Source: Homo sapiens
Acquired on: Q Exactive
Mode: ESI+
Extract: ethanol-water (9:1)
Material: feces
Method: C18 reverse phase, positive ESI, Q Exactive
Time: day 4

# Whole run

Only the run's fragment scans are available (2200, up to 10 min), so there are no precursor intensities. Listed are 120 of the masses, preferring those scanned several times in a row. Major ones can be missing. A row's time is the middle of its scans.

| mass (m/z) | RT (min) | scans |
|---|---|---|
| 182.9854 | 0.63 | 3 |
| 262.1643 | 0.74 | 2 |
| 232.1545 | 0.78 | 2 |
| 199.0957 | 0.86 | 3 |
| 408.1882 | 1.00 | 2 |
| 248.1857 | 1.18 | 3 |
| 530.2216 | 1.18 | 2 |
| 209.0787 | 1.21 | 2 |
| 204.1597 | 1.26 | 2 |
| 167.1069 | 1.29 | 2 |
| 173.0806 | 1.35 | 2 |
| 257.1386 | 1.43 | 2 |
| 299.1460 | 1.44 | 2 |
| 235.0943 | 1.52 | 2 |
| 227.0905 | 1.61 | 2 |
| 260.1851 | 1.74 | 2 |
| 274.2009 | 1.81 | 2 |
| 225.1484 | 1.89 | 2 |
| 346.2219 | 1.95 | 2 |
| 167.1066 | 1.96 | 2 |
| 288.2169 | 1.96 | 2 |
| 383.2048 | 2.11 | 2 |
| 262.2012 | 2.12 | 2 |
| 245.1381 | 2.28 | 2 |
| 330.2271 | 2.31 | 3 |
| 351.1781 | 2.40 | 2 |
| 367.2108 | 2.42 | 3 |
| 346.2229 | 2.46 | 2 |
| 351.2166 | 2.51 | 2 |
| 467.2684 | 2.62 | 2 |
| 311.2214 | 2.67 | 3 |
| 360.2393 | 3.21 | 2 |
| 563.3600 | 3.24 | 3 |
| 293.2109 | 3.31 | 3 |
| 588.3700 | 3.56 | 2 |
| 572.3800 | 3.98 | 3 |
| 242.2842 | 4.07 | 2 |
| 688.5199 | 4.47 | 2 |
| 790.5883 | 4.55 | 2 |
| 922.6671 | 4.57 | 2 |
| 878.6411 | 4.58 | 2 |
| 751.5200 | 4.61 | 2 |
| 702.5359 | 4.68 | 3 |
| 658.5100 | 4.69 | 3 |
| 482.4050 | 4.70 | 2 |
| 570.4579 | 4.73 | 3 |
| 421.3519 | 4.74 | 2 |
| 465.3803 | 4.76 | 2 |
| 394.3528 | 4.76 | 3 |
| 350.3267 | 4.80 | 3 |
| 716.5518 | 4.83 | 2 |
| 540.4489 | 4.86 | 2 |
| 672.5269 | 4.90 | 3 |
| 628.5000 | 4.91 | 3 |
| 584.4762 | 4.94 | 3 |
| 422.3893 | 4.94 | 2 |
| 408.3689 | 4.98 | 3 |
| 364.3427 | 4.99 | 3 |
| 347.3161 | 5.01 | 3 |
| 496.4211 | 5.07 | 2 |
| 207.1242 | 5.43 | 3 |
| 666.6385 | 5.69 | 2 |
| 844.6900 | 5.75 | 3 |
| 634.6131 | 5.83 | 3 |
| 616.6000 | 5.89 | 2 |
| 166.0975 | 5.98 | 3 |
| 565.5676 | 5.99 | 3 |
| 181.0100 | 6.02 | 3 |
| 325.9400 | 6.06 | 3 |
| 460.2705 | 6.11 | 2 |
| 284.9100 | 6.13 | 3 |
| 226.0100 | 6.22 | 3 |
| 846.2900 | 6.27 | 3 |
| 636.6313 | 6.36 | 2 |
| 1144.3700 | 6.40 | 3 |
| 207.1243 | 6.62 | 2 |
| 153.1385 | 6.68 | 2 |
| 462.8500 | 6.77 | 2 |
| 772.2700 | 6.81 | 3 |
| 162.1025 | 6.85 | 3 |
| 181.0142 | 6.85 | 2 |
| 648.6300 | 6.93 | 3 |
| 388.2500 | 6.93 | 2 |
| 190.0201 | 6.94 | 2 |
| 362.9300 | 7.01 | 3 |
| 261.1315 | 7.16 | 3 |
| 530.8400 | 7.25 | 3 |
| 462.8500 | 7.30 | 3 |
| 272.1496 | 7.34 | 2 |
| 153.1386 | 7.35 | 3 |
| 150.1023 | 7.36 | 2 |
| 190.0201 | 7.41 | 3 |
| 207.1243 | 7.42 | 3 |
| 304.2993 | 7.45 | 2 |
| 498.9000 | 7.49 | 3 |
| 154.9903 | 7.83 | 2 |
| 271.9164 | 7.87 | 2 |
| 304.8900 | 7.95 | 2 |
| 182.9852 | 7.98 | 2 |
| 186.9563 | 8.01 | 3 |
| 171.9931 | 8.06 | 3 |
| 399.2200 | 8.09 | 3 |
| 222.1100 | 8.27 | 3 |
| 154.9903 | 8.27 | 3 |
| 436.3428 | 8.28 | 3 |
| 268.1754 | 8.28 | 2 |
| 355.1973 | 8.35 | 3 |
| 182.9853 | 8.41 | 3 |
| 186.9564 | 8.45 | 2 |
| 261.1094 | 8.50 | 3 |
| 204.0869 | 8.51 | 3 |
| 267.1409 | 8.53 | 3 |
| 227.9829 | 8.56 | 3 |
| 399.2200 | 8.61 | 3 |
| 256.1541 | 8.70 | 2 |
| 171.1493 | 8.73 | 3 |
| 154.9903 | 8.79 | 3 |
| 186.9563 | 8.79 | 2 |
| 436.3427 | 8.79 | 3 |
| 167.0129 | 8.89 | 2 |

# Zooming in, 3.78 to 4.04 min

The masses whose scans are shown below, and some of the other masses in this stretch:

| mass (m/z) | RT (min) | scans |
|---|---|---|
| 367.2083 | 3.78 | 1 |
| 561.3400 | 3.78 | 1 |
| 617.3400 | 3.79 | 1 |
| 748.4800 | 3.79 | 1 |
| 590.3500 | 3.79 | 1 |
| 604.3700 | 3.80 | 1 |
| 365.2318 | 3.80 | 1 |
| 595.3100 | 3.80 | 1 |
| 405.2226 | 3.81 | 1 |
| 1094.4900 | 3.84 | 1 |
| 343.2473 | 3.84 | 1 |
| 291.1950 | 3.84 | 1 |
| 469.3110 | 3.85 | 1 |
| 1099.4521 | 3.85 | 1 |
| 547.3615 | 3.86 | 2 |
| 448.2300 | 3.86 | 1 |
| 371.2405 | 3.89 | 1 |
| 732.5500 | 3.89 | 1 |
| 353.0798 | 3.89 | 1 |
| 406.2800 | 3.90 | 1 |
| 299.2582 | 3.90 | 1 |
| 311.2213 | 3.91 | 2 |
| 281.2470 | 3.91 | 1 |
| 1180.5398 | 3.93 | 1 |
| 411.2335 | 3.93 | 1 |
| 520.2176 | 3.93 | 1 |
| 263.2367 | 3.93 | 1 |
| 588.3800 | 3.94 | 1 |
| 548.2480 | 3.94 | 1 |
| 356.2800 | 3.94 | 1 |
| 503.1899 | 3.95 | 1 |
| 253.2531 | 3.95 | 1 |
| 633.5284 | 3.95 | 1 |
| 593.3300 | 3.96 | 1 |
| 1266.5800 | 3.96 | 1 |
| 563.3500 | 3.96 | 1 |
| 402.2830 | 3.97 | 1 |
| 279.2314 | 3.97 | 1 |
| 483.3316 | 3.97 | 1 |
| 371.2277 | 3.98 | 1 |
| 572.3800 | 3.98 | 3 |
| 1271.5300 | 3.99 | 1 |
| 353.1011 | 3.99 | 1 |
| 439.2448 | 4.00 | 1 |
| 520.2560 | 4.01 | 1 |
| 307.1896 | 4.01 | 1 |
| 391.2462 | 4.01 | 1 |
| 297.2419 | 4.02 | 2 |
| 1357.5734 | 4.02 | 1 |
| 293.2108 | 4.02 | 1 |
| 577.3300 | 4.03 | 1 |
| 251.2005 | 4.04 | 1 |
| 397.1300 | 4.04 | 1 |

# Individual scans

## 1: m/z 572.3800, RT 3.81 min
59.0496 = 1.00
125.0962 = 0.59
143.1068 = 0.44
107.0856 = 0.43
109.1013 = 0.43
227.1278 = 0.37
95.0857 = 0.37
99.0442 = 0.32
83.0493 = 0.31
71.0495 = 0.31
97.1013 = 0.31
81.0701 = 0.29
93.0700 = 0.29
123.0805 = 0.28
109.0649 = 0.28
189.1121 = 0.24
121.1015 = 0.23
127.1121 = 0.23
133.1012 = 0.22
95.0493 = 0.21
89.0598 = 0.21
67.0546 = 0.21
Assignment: C30H54NO9+; most likely C30H50O9 as [M+NH4]+. No structure assigned. This scan alone may not settle the call.
Peaks: 59.0496 C3H7O+ | 67.0546 C5H7+ | 71.0495 C4H7O+ | 81.0701 C6H9+ | 83.0493 C5H7O+ | 89.0598 C4H9O2+ | 93.0700 C7H9+ | 95.0493 C6H7O+ | 95.0857 C7H11+ | 97.1013 C7H13+ | 99.0442 C5H7O2+ | 107.0856 C8H11+ | 109.0649 C7H9O+ | 109.1013 C8H13+ | 121.1015 C9H13+ | 123.0805 C8H11O+ | 125.0962 C8H13O+ | 127.1121 C8H15O+ | 133.1012 C10H13+ | 143.1068 C8H15O2+ | 189.1121 C9H17O4+ | 227.1278 C12H19O4+

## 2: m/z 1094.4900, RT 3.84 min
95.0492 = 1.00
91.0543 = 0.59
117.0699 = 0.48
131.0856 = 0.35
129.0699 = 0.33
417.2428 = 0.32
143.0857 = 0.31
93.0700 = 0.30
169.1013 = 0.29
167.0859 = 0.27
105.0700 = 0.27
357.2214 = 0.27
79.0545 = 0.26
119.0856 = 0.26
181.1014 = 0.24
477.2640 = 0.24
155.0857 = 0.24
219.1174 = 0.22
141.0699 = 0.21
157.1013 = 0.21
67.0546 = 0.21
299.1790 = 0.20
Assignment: Fragments with one fitting formula: 169.1013 C13H13+, 157.1013 C12H13+, 155.0857 C12H11+, 143.0857 C11H11+, 141.0699 C11H9+, 131.0856 C10H11+, 129.0699 C10H9+, 119.0856 C9H11+, 117.0699 C9H9+, 105.0700 C8H9+, 93.0700 C7H9+, 91.0543 C7H7+, 79.0545 C6H7+, 67.0546 C5H7+. Commonly read as 91.0543 (benzyl or tropylium), though other structures fit. No confident formula. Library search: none.

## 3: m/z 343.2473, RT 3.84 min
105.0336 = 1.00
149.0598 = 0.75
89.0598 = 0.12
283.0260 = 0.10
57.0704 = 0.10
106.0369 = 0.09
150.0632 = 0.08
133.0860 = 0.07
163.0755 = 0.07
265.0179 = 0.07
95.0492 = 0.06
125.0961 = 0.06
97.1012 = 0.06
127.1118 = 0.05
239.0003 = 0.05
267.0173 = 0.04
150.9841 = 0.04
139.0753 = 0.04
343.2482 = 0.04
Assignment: Ion formula C19H35O5+; adduct and structure open. This scan alone may not settle the call.
Peaks: 57.0704 C4H9+ | 95.0492 C6H7O+ | 97.1012 C7H13+ | 105.0336 C7H5O+ | 125.0961 C8H13O+ | 127.1118 C8H15O+ | 139.0753 C8H11O2+ | 149.0598 C9H9O2+ | 163.0755 C10H11O2+ | 343.2482 C19H35O5+ (precursor)

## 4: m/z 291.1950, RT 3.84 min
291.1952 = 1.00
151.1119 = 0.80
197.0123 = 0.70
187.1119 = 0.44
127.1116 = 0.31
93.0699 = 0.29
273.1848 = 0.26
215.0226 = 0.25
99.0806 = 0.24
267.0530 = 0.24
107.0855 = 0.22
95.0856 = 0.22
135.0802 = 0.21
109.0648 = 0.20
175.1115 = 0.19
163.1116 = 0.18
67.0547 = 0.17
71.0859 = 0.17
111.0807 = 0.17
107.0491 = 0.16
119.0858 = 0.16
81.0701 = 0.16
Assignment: Ion formula C18H27O3+; adduct and structure open. This scan alone may not settle the call.
Peaks: 67.0547 C5H7+ | 71.0859 C5H11+ | 81.0701 C6H9+ | 93.0699 C7H9+ | 95.0856 C7H11+ | 99.0806 C6H11O+ | 107.0491 C7H7O+ | 107.0855 C8H11+ | 109.0648 C7H9O+ | 111.0807 C7H11O+ | 119.0858 C9H11+ | 127.1116 C8H15O+ | 135.0802 C9H11O+ | 151.1119 C10H15O+ | 163.1116 C11H15O+ | 175.1115 C12H15O+ | 187.1119 C13H15O+ | 273.1848 C18H25O2+ loss of H2O | 291.1952 C18H27O3+ (precursor)

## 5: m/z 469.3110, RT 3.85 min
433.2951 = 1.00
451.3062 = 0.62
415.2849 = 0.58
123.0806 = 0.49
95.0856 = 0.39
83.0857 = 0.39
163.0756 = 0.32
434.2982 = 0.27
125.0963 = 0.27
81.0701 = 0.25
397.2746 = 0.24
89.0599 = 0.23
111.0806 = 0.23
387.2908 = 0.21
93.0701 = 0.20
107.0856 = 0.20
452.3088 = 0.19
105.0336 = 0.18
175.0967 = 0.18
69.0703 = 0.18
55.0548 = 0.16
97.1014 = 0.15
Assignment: Fragments with one fitting formula: 111.0806 C7H11O+, 107.0856 C8H11+, 97.1014 C7H13+, 95.0856 C7H11+, 93.0701 C7H9+, 89.0599 C4H9O2+, 83.0857 C6H11+, 81.0701 C6H9+, 69.0703 C5H9+, 55.0548 C4H7+. Commonly read as 89.0599 (polyethylene glycol unit), though other structures fit. No confident formula. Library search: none.

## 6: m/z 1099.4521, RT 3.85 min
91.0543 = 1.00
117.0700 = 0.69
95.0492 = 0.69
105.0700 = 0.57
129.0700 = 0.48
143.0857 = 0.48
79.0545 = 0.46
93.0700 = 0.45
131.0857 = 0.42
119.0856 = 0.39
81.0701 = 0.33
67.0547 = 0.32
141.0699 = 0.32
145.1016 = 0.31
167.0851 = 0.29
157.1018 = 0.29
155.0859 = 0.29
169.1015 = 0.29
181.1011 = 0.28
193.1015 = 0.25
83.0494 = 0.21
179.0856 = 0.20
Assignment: Fragments with one fitting formula: 169.1015 C13H13+, 157.1018 C12H13+, 155.0859 C12H11+, 145.1016 C11H13+, 143.0857 C11H11+, 141.0699 C11H9+, 131.0857 C10H11+, 129.0700 C10H9+, 119.0856 C9H11+, 117.0700 C9H9+, 105.0700 C8H9+, 93.0700 C7H9+, 91.0543 C7H7+, 83.0494 C5H7O+, 81.0701 C6H9+, 79.0545 C6H7+, 67.0547 C5H7+. Commonly read as 91.0543 (benzyl or tropylium), though other structures fit. No confident formula. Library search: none.

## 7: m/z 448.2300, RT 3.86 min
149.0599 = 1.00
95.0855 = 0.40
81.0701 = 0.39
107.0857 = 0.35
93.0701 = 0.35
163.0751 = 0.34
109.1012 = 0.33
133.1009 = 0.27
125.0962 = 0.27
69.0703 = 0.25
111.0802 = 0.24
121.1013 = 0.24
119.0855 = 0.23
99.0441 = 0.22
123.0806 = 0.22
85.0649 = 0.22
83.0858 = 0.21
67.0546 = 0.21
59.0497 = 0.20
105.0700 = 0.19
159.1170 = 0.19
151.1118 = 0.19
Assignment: Tentative composition C24H34NO7+. This scan alone may not settle the call.
Peaks: 59.0497 C3H7O+ | 67.0546 C5H7+ | 69.0703 C5H9+ | 81.0701 C6H9+ | 83.0858 C6H11+ | 85.0649 C5H9O+ | 93.0701 C7H9+ | 95.0855 C7H11+ | 99.0441 C5H7O2+ | 105.0700 C8H9+ | 107.0857 C8H11+ | 109.1012 C8H13+ | 111.0802 C7H11O+ | 119.0855 C9H11+ | 121.1013 C9H13+ | 123.0806 C8H11O+ | 125.0962 C8H13O+ | 133.1009 C10H13+ | 149.0599 C9H9O2+ | 151.1118 C10H15O+ | 159.1170 C12H15+ | 163.0751 C10H11O2+

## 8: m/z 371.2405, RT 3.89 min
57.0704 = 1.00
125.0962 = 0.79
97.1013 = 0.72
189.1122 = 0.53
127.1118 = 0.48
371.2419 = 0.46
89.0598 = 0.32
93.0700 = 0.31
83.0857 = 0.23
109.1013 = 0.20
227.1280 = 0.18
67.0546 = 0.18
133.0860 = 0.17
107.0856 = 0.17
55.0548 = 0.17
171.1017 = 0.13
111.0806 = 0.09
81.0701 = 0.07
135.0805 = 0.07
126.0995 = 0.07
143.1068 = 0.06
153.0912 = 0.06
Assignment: Tentative composition C20H35O6+.
Peaks: 55.0548 C4H7+ | 57.0704 C4H9+ | 67.0546 C5H7+ | 81.0701 C6H9+ | 83.0857 C6H11+ | 89.0598 C4H9O2+ | 93.0700 C7H9+ | 97.1013 C7H13+ | 107.0856 C8H11+ | 109.1013 C8H13+ | 111.0806 C7H11O+ | 125.0962 C8H13O+ | 127.1118 C8H15O+ | 133.0860 C6H13O3+ | 135.0805 C9H11O+ | 143.1068 C8H15O2+ | 153.0912 C9H13O2+ | 171.1017 C9H15O3+ | 189.1122 C9H17O4+ | 227.1280 C12H19O4+ | 371.2419 C20H35O6+ (precursor)

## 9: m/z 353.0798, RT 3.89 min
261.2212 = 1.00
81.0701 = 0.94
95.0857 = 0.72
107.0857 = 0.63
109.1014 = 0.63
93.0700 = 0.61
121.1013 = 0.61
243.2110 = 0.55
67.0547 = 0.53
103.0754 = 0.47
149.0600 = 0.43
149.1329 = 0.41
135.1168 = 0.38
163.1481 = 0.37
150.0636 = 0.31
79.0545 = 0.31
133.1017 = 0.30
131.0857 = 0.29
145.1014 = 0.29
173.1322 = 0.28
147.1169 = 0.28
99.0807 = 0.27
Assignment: Fragments with one fitting formula: 173.1322 C13H17+, 149.1329 C11H17+, 147.1169 C11H15+, 145.1014 C11H13+, 135.1168 C10H15+, 133.1017 C10H13+, 131.0857 C10H11+, 121.1013 C9H13+, 109.1014 C8H13+, 107.0857 C8H11+, 99.0807 C6H11O+, 95.0857 C7H11+, 93.0700 C7H9+, 81.0701 C6H9+, 79.0545 C6H7+, 67.0547 C5H7+. No confident formula. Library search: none.

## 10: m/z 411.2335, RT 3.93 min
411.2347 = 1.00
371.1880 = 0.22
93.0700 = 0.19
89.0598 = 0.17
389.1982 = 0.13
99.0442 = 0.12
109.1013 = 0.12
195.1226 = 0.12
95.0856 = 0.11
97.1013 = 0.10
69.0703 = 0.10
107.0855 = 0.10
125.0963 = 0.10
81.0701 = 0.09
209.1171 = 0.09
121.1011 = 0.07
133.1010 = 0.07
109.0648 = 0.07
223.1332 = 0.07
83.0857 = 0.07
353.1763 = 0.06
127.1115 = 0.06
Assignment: Tentative composition C20H36NaO7+. This scan alone may not settle the call.
Peaks: 69.0703 C5H9+ | 81.0701 C6H9+ | 83.0857 C6H11+ | 89.0598 C4H9O2+ | 93.0700 C7H9+ | 95.0856 C7H11+ | 97.1013 C7H13+ | 99.0442 C5H7O2+ | 107.0855 C8H11+ | 109.0648 C7H9O+ | 109.1013 C8H13+ | 121.1011 C9H13+ | 125.0963 C8H13O+ | 127.1115 C8H15O+ | 133.1010 C10H13+ | 195.1226 C8H19O5+ | 209.1171 C12H17O3+ | 223.1332 C13H19O3+ | 411.2347 C20H36NaO7+ (precursor)

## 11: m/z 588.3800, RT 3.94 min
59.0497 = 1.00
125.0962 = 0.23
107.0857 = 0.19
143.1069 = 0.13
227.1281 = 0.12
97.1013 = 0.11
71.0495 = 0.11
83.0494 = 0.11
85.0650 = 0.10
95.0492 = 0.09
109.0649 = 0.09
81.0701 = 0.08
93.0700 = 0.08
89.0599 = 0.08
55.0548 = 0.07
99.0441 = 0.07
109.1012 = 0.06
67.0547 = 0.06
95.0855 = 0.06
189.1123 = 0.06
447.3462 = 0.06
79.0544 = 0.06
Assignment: Fragments with one fitting formula: 143.1069 C8H15O2+, 109.1012 C8H13+, 107.0857 C8H11+, 97.1013 C7H13+, 95.0855 C7H11+, 93.0700 C7H9+, 89.0599 C4H9O2+, 85.0650 C5H9O+, 83.0494 C5H7O+, 81.0701 C6H9+, 79.0544 C6H7+, 71.0495 C4H7O+, 67.0547 C5H7+, 59.0497 C3H7O+, 55.0548 C4H7+. Tentative formulas, best first: C34H55NO5P+ 0.09. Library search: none.

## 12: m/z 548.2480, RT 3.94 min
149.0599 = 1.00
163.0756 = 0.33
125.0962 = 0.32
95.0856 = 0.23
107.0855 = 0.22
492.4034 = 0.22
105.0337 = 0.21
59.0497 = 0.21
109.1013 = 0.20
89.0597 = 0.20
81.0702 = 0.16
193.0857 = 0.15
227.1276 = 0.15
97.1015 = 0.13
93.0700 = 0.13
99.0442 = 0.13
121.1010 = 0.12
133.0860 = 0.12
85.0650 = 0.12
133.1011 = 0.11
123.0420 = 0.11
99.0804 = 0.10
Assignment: Tentative composition C28H38NO10+.
Peaks: 59.0497 C3H7O+ | 81.0702 C6H9+ | 85.0650 C5H9O+ | 89.0597 C4H9O2+ | 93.0700 C7H9+ | 95.0856 C7H11+ | 97.1015 C7H13+ | 99.0442 C5H7O2+ | 99.0804 C6H11O+ | 105.0337 C7H5O+ | 107.0855 C8H11+ | 109.1013 C8H13+ | 121.1010 C9H13+ | 125.0962 C8H13O+ | 133.0860 C6H13O3+ | 133.1011 C10H13+ | 149.0599 C9H9O2+ | 163.0756 C10H11O2+ | 193.0857 C11H13O3+ | 227.1276 C12H19O4+

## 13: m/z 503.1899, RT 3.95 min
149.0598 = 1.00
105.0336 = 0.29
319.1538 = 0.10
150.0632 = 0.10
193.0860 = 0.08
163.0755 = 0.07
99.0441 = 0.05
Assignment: Tentative composition C26H31O10+. This scan alone may not settle the call.
Peaks: 99.0441 C5H7O2+ | 105.0336 C7H5O+ | 149.0598 C9H9O2+ | 163.0755 C10H11O2+ | 193.0860 C11H13O3+ | 319.1538 C18H23O5+
Chance of each structure for C26H30O10 [M+H]+: O=C(CCC(=O)OCCOCCOC(=O)c1ccccc1)OCCOCCOC(=O)c1ccccc1 (in silico): 12% | none of these: 88%

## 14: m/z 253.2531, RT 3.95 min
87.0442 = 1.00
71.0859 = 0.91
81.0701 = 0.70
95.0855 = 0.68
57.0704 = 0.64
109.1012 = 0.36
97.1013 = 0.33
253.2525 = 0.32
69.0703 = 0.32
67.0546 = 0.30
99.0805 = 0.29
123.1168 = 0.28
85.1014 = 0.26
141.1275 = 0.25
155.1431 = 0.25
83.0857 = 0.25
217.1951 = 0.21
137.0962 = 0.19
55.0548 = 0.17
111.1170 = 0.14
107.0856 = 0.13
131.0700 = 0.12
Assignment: Ion formula C17H33O+; adduct and structure open.
Peaks: 55.0548 C4H7+ | 57.0704 C4H9+ | 67.0546 C5H7+ | 69.0703 C5H9+ | 71.0859 C5H11+ | 81.0701 C6H9+ | 83.0857 C6H11+ | 85.1014 C6H13+ | 95.0855 C7H11+ | 97.1013 C7H13+ | 99.0805 C6H11O+ | 107.0856 C8H11+ | 109.1012 C8H13+ | 111.1170 C8H15+ | 123.1168 C9H15+ | 141.1275 C9H17O+ | 155.1431 C10H19O+ loss of C7H14 | 253.2525 C17H33O+ (precursor)

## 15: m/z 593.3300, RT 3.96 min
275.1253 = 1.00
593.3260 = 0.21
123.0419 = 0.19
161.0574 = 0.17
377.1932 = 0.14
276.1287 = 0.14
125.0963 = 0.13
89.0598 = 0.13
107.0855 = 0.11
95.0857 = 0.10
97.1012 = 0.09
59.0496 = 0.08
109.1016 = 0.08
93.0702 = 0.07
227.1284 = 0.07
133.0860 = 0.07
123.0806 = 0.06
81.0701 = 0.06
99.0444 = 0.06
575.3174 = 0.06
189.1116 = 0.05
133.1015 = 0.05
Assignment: C30H50NaO10+; most likely C30H50O10 as [M+Na]+. No structure assigned. This ion alone may not settle the call.
Peaks: 59.0496 C3H7O+ | 81.0701 C6H9+ | 89.0598 C4H9O2+ | 93.0702 C7H9+ | 95.0857 C7H11+ | 97.1012 C7H13+ | 99.0444 C5H7O2+ | 107.0855 C8H11+ | 109.1016 C8H13+ | 123.0419 C5H8NaO2+ | 123.0806 C8H11O+ | 125.0963 C8H13O+ | 133.0860 C6H13O3+ | 133.1015 C10H13+ | 161.0574 C8H10NaO2+ | 189.1116 C9H17O4+ | 227.1284 C12H19O4+ | 275.1253 C14H20NaO4+ | 377.1932 C19H30NaO6+ | 575.3174 C30H48NaO9+ loss of H2O | 593.3260 C30H50NaO10+ (precursor)

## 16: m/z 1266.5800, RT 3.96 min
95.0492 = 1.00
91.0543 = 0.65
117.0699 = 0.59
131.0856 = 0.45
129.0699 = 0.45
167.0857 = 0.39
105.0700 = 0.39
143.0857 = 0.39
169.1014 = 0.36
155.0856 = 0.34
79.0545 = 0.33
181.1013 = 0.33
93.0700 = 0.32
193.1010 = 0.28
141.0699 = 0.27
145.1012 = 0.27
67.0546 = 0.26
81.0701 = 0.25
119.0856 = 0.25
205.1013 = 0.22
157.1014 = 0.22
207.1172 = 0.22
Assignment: Fragments with one fitting formula: 169.1014 C13H13+, 157.1014 C12H13+, 155.0856 C12H11+, 145.1012 C11H13+, 143.0857 C11H11+, 141.0699 C11H9+, 131.0856 C10H11+, 129.0699 C10H9+, 119.0856 C9H11+, 117.0699 C9H9+, 105.0700 C8H9+, 93.0700 C7H9+, 91.0543 C7H7+, 81.0701 C6H9+, 79.0545 C6H7+, 67.0546 C5H7+. Commonly read as 91.0543 (benzyl or tropylium), though other structures fit. No confident formula. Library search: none.

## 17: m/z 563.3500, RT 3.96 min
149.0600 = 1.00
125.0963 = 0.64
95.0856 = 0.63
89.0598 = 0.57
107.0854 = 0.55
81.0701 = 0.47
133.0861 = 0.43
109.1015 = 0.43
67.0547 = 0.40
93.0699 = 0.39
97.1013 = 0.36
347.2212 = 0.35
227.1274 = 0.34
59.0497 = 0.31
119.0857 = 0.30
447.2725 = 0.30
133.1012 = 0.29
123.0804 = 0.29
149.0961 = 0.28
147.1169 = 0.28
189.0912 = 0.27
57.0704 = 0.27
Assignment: Fragments with one fitting formula: 147.1169 C11H15+, 133.1012 C10H13+, 125.0963 C8H13O+, 119.0857 C9H11+, 109.1015 C8H13+, 107.0854 C8H11+, 97.1013 C7H13+, 95.0856 C7H11+, 93.0699 C7H9+, 89.0598 C4H9O2+, 81.0701 C6H9+, 67.0547 C5H7+, 59.0497 C3H7O+, 57.0704 C4H9+. Commonly read as 89.0598 (polyethylene glycol unit), though other structures fit. No confident formula. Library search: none.

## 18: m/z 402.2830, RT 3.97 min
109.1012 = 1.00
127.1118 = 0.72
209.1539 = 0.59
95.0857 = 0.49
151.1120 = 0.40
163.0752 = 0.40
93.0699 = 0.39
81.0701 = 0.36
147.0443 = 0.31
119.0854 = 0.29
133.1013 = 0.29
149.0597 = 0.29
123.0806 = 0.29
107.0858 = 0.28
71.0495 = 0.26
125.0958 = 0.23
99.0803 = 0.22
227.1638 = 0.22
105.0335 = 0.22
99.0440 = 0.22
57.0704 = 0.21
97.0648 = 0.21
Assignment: Tentative composition C21H40NO6+. This scan alone may not settle the call.
Peaks: 57.0704 C4H9+ | 71.0495 C4H7O+ | 81.0701 C6H9+ | 93.0699 C7H9+ | 95.0857 C7H11+ | 97.0648 C6H9O+ | 99.0440 C5H7O2+ | 99.0803 C6H11O+ | 105.0335 C7H5O+ | 107.0858 C8H11+ | 109.1012 C8H13+ | 119.0854 C9H11+ | 123.0806 C8H11O+ | 125.0958 C8H13O+ | 127.1118 C8H15O+ | 133.1013 C10H13+ | 147.0443 C9H7O2+ | 149.0597 C9H9O2+ | 151.1120 C10H15O+ | 163.0752 C10H11O2+ | 209.1539 C13H21O2+ | 227.1638 C13H23O3+

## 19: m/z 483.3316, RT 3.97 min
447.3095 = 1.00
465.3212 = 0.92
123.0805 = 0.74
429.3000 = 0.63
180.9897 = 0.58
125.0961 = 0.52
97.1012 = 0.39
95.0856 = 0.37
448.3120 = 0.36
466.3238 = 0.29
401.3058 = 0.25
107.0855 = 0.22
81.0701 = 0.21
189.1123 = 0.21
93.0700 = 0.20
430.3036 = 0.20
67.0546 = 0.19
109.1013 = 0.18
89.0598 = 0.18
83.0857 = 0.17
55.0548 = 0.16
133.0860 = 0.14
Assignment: Tentative composition C27H47O7+. This scan alone may not settle the call.
Peaks: 55.0548 C4H7+ | 67.0546 C5H7+ | 81.0701 C6H9+ | 83.0857 C6H11+ | 93.0700 C7H9+ | 95.0856 C7H11+ | 97.1012 C7H13+ | 107.0855 C8H11+ | 109.1013 C8H13+ | 123.0805 C8H11O+ | 125.0961 C8H13O+ | 189.1123 C9H17O4+ | 401.3058 C26H41O3+ | 429.3000 C27H41O4+ loss of 3 H2O | 447.3095 C27H43O5+ loss of 2 H2O | 465.3212 C27H45O6+ loss of H2O

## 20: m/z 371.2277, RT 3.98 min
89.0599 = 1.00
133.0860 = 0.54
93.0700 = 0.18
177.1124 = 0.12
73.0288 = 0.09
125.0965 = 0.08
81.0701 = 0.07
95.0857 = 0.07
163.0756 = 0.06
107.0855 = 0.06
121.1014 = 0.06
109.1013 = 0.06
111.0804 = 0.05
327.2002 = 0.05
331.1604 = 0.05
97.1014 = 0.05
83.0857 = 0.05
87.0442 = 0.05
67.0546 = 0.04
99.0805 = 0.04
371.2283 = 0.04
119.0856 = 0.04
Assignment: Tentative composition C16H35O9+. This ion alone may not settle the call.
Peaks: 67.0546 C5H7+ | 73.0288 C3H5O2+ | 81.0701 C6H9+ | 83.0857 C6H11+ | 87.0442 C4H7O2+ | 89.0599 C4H9O2+ | 93.0700 C7H9+ | 95.0857 C7H11+ | 97.1014 C7H13+ | 99.0805 C6H11O+ | 107.0855 C8H11+ | 109.1013 C8H13+ | 111.0804 C7H11O+ | 119.0856 C9H11+ | 121.1014 C9H13+ | 125.0965 C8H13O+ | 133.0860 C6H13O3+ | 163.0756 C10H11O2+ | 177.1124 C8H17O4+ | 327.2002 C14H31O8+ loss of C2H4O | 371.2283 C16H35O9+ (precursor)

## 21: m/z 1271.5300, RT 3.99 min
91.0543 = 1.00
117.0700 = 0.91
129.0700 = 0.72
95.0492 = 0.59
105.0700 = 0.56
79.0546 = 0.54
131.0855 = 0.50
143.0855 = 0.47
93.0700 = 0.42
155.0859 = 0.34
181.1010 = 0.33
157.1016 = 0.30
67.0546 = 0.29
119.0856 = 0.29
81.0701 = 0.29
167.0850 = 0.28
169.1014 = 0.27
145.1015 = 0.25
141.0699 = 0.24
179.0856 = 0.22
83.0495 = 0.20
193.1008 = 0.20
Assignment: Fragments with one fitting formula: 169.1014 C13H13+, 157.1016 C12H13+, 155.0859 C12H11+, 145.1015 C11H13+, 143.0855 C11H11+, 141.0699 C11H9+, 131.0855 C10H11+, 129.0700 C10H9+, 119.0856 C9H11+, 117.0700 C9H9+, 105.0700 C8H9+, 93.0700 C7H9+, 91.0543 C7H7+, 83.0495 C5H7O+, 81.0701 C6H9+, 79.0546 C6H7+, 67.0546 C5H7+. Commonly read as 91.0543 (benzyl or tropylium), though other structures fit. No confident formula. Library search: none.

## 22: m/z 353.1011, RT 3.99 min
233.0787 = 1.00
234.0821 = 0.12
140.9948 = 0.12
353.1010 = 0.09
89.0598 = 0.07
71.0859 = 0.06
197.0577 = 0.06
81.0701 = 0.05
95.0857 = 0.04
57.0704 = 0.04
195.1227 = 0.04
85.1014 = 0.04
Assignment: Tentative composition C18H18NaO6+.
Peaks: 57.0704 C4H9+ | 71.0859 C5H11+ | 81.0701 C6H9+ | 85.1014 C6H13+ | 89.0598 C4H9O2+ | 95.0857 C7H11+ | 197.0577 C11H10NaO2+ | 233.0787 C11H14NaO4+ | 353.1010 C18H18NaO6+ (precursor)

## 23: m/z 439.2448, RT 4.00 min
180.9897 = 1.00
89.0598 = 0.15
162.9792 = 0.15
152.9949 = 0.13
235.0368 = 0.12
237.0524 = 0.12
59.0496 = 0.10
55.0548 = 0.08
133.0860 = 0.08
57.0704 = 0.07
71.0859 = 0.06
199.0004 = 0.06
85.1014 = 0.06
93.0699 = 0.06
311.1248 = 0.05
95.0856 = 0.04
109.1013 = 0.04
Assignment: C20H40O8P+; most likely C20H39O8P as [M+H]+. No structure assigned. This scan alone may not settle the call.
Peaks: 55.0548 C4H7+ | 57.0704 C4H9+ | 59.0496 C3H7O+ | 71.0859 C5H11+ | 85.1014 C6H13+ | 89.0598 C4H9O2+ | 93.0699 C7H9+ | 95.0856 C7H11+ | 109.1013 C8H13+ | 133.0860 C6H13O3+ | 152.9949 C3H6O5P+ | 162.9792 C4H4O5P+ | 180.9897 C4H6O6P+ | 199.0004 C4H8O7P+ | 235.0368 C8H12O6P+ | 237.0524 C8H14O6P+ | 311.1248 C12H24O7P+

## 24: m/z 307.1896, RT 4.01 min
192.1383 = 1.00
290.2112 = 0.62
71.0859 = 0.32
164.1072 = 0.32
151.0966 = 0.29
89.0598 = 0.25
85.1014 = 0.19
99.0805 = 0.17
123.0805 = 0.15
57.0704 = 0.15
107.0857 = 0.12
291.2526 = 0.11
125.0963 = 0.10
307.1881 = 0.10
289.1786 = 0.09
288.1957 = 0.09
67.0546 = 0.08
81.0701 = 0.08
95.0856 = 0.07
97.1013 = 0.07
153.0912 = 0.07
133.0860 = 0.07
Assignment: Tentative composition C18H27O4+. This scan alone may not settle the call. Much of the strong signal is not assigned to this ion.

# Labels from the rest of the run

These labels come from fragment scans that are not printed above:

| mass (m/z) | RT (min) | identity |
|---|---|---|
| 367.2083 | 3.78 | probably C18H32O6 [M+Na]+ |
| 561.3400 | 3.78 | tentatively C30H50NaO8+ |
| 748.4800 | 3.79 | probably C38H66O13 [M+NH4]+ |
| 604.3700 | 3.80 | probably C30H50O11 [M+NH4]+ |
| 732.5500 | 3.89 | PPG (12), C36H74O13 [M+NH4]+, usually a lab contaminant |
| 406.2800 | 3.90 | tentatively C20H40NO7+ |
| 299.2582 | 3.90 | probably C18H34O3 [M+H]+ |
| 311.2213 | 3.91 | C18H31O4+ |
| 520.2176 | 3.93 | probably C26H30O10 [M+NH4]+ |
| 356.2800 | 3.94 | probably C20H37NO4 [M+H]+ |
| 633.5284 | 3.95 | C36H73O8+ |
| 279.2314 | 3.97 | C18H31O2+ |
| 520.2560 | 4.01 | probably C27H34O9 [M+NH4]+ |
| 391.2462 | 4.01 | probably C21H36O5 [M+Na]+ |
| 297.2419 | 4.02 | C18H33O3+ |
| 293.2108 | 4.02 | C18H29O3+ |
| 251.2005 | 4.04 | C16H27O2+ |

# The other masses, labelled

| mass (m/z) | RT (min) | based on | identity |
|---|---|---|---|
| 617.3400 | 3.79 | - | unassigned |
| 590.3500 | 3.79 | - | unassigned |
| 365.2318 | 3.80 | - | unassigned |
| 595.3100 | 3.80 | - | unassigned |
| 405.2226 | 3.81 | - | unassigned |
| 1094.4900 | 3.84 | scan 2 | unassigned |
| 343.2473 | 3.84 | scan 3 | probably C19H35O5+ |
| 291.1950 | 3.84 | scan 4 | probably C18H27O3+ |
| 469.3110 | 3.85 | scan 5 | unassigned |
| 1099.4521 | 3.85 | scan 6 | unassigned |
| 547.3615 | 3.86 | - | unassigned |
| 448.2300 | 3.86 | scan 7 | tentatively C24H34NO7+ |
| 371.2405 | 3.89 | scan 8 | tentatively C20H35O6+ |
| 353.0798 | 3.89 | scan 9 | unassigned |
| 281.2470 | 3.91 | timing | probably [M+H-H2O]+ of the molecule that gives 299.2582 (C18H34O3) |
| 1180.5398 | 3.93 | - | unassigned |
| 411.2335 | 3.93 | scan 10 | tentatively C20H36NaO7+ |
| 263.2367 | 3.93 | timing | probably [M+H-2H2O]+ of the molecule that gives 299.2582 (C18H34O3) |
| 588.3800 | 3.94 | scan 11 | unassigned |
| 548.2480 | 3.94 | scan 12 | tentatively C28H38NO10+ |
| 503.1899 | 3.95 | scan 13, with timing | probably [M+H]+ of the molecule that gives 520.2176 (C26H30O10) |
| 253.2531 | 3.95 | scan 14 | C17H33O+ |
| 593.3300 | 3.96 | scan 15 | probably C30H50O10 [M+Na]+ |
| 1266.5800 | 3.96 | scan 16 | unassigned |
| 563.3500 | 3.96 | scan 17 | unassigned |
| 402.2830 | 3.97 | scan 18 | tentatively C21H40NO6+ |
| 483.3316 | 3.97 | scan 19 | tentatively C27H47O7+ |
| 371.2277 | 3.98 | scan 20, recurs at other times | tentatively C16H35O9+ (perhaps background, or a peak's tail) |
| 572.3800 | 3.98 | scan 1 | probably C30H50O9 [M+NH4]+ |
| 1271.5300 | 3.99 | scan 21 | unassigned |
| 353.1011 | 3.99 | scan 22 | tentatively C18H18NaO6+ |
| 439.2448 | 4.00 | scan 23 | probably C20H39O8P [M+H]+ |
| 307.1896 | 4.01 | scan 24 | tentatively C18H27O4+ (the spectrum may be mixed) |
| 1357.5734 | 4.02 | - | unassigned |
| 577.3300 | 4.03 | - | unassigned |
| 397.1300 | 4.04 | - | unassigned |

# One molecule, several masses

- At 3.90 min, 3 masses probably come from one molecule, C18H34O3: 299.2582 [M+H]+, 281.2470 [M+H-H2O]+ and 263.2367 [M+H-2H2O]+.
- At 3.93 min, 2 masses probably come from one molecule, C26H30O10: 520.2176 [M+NH4]+ and 503.1899 [M+H]+.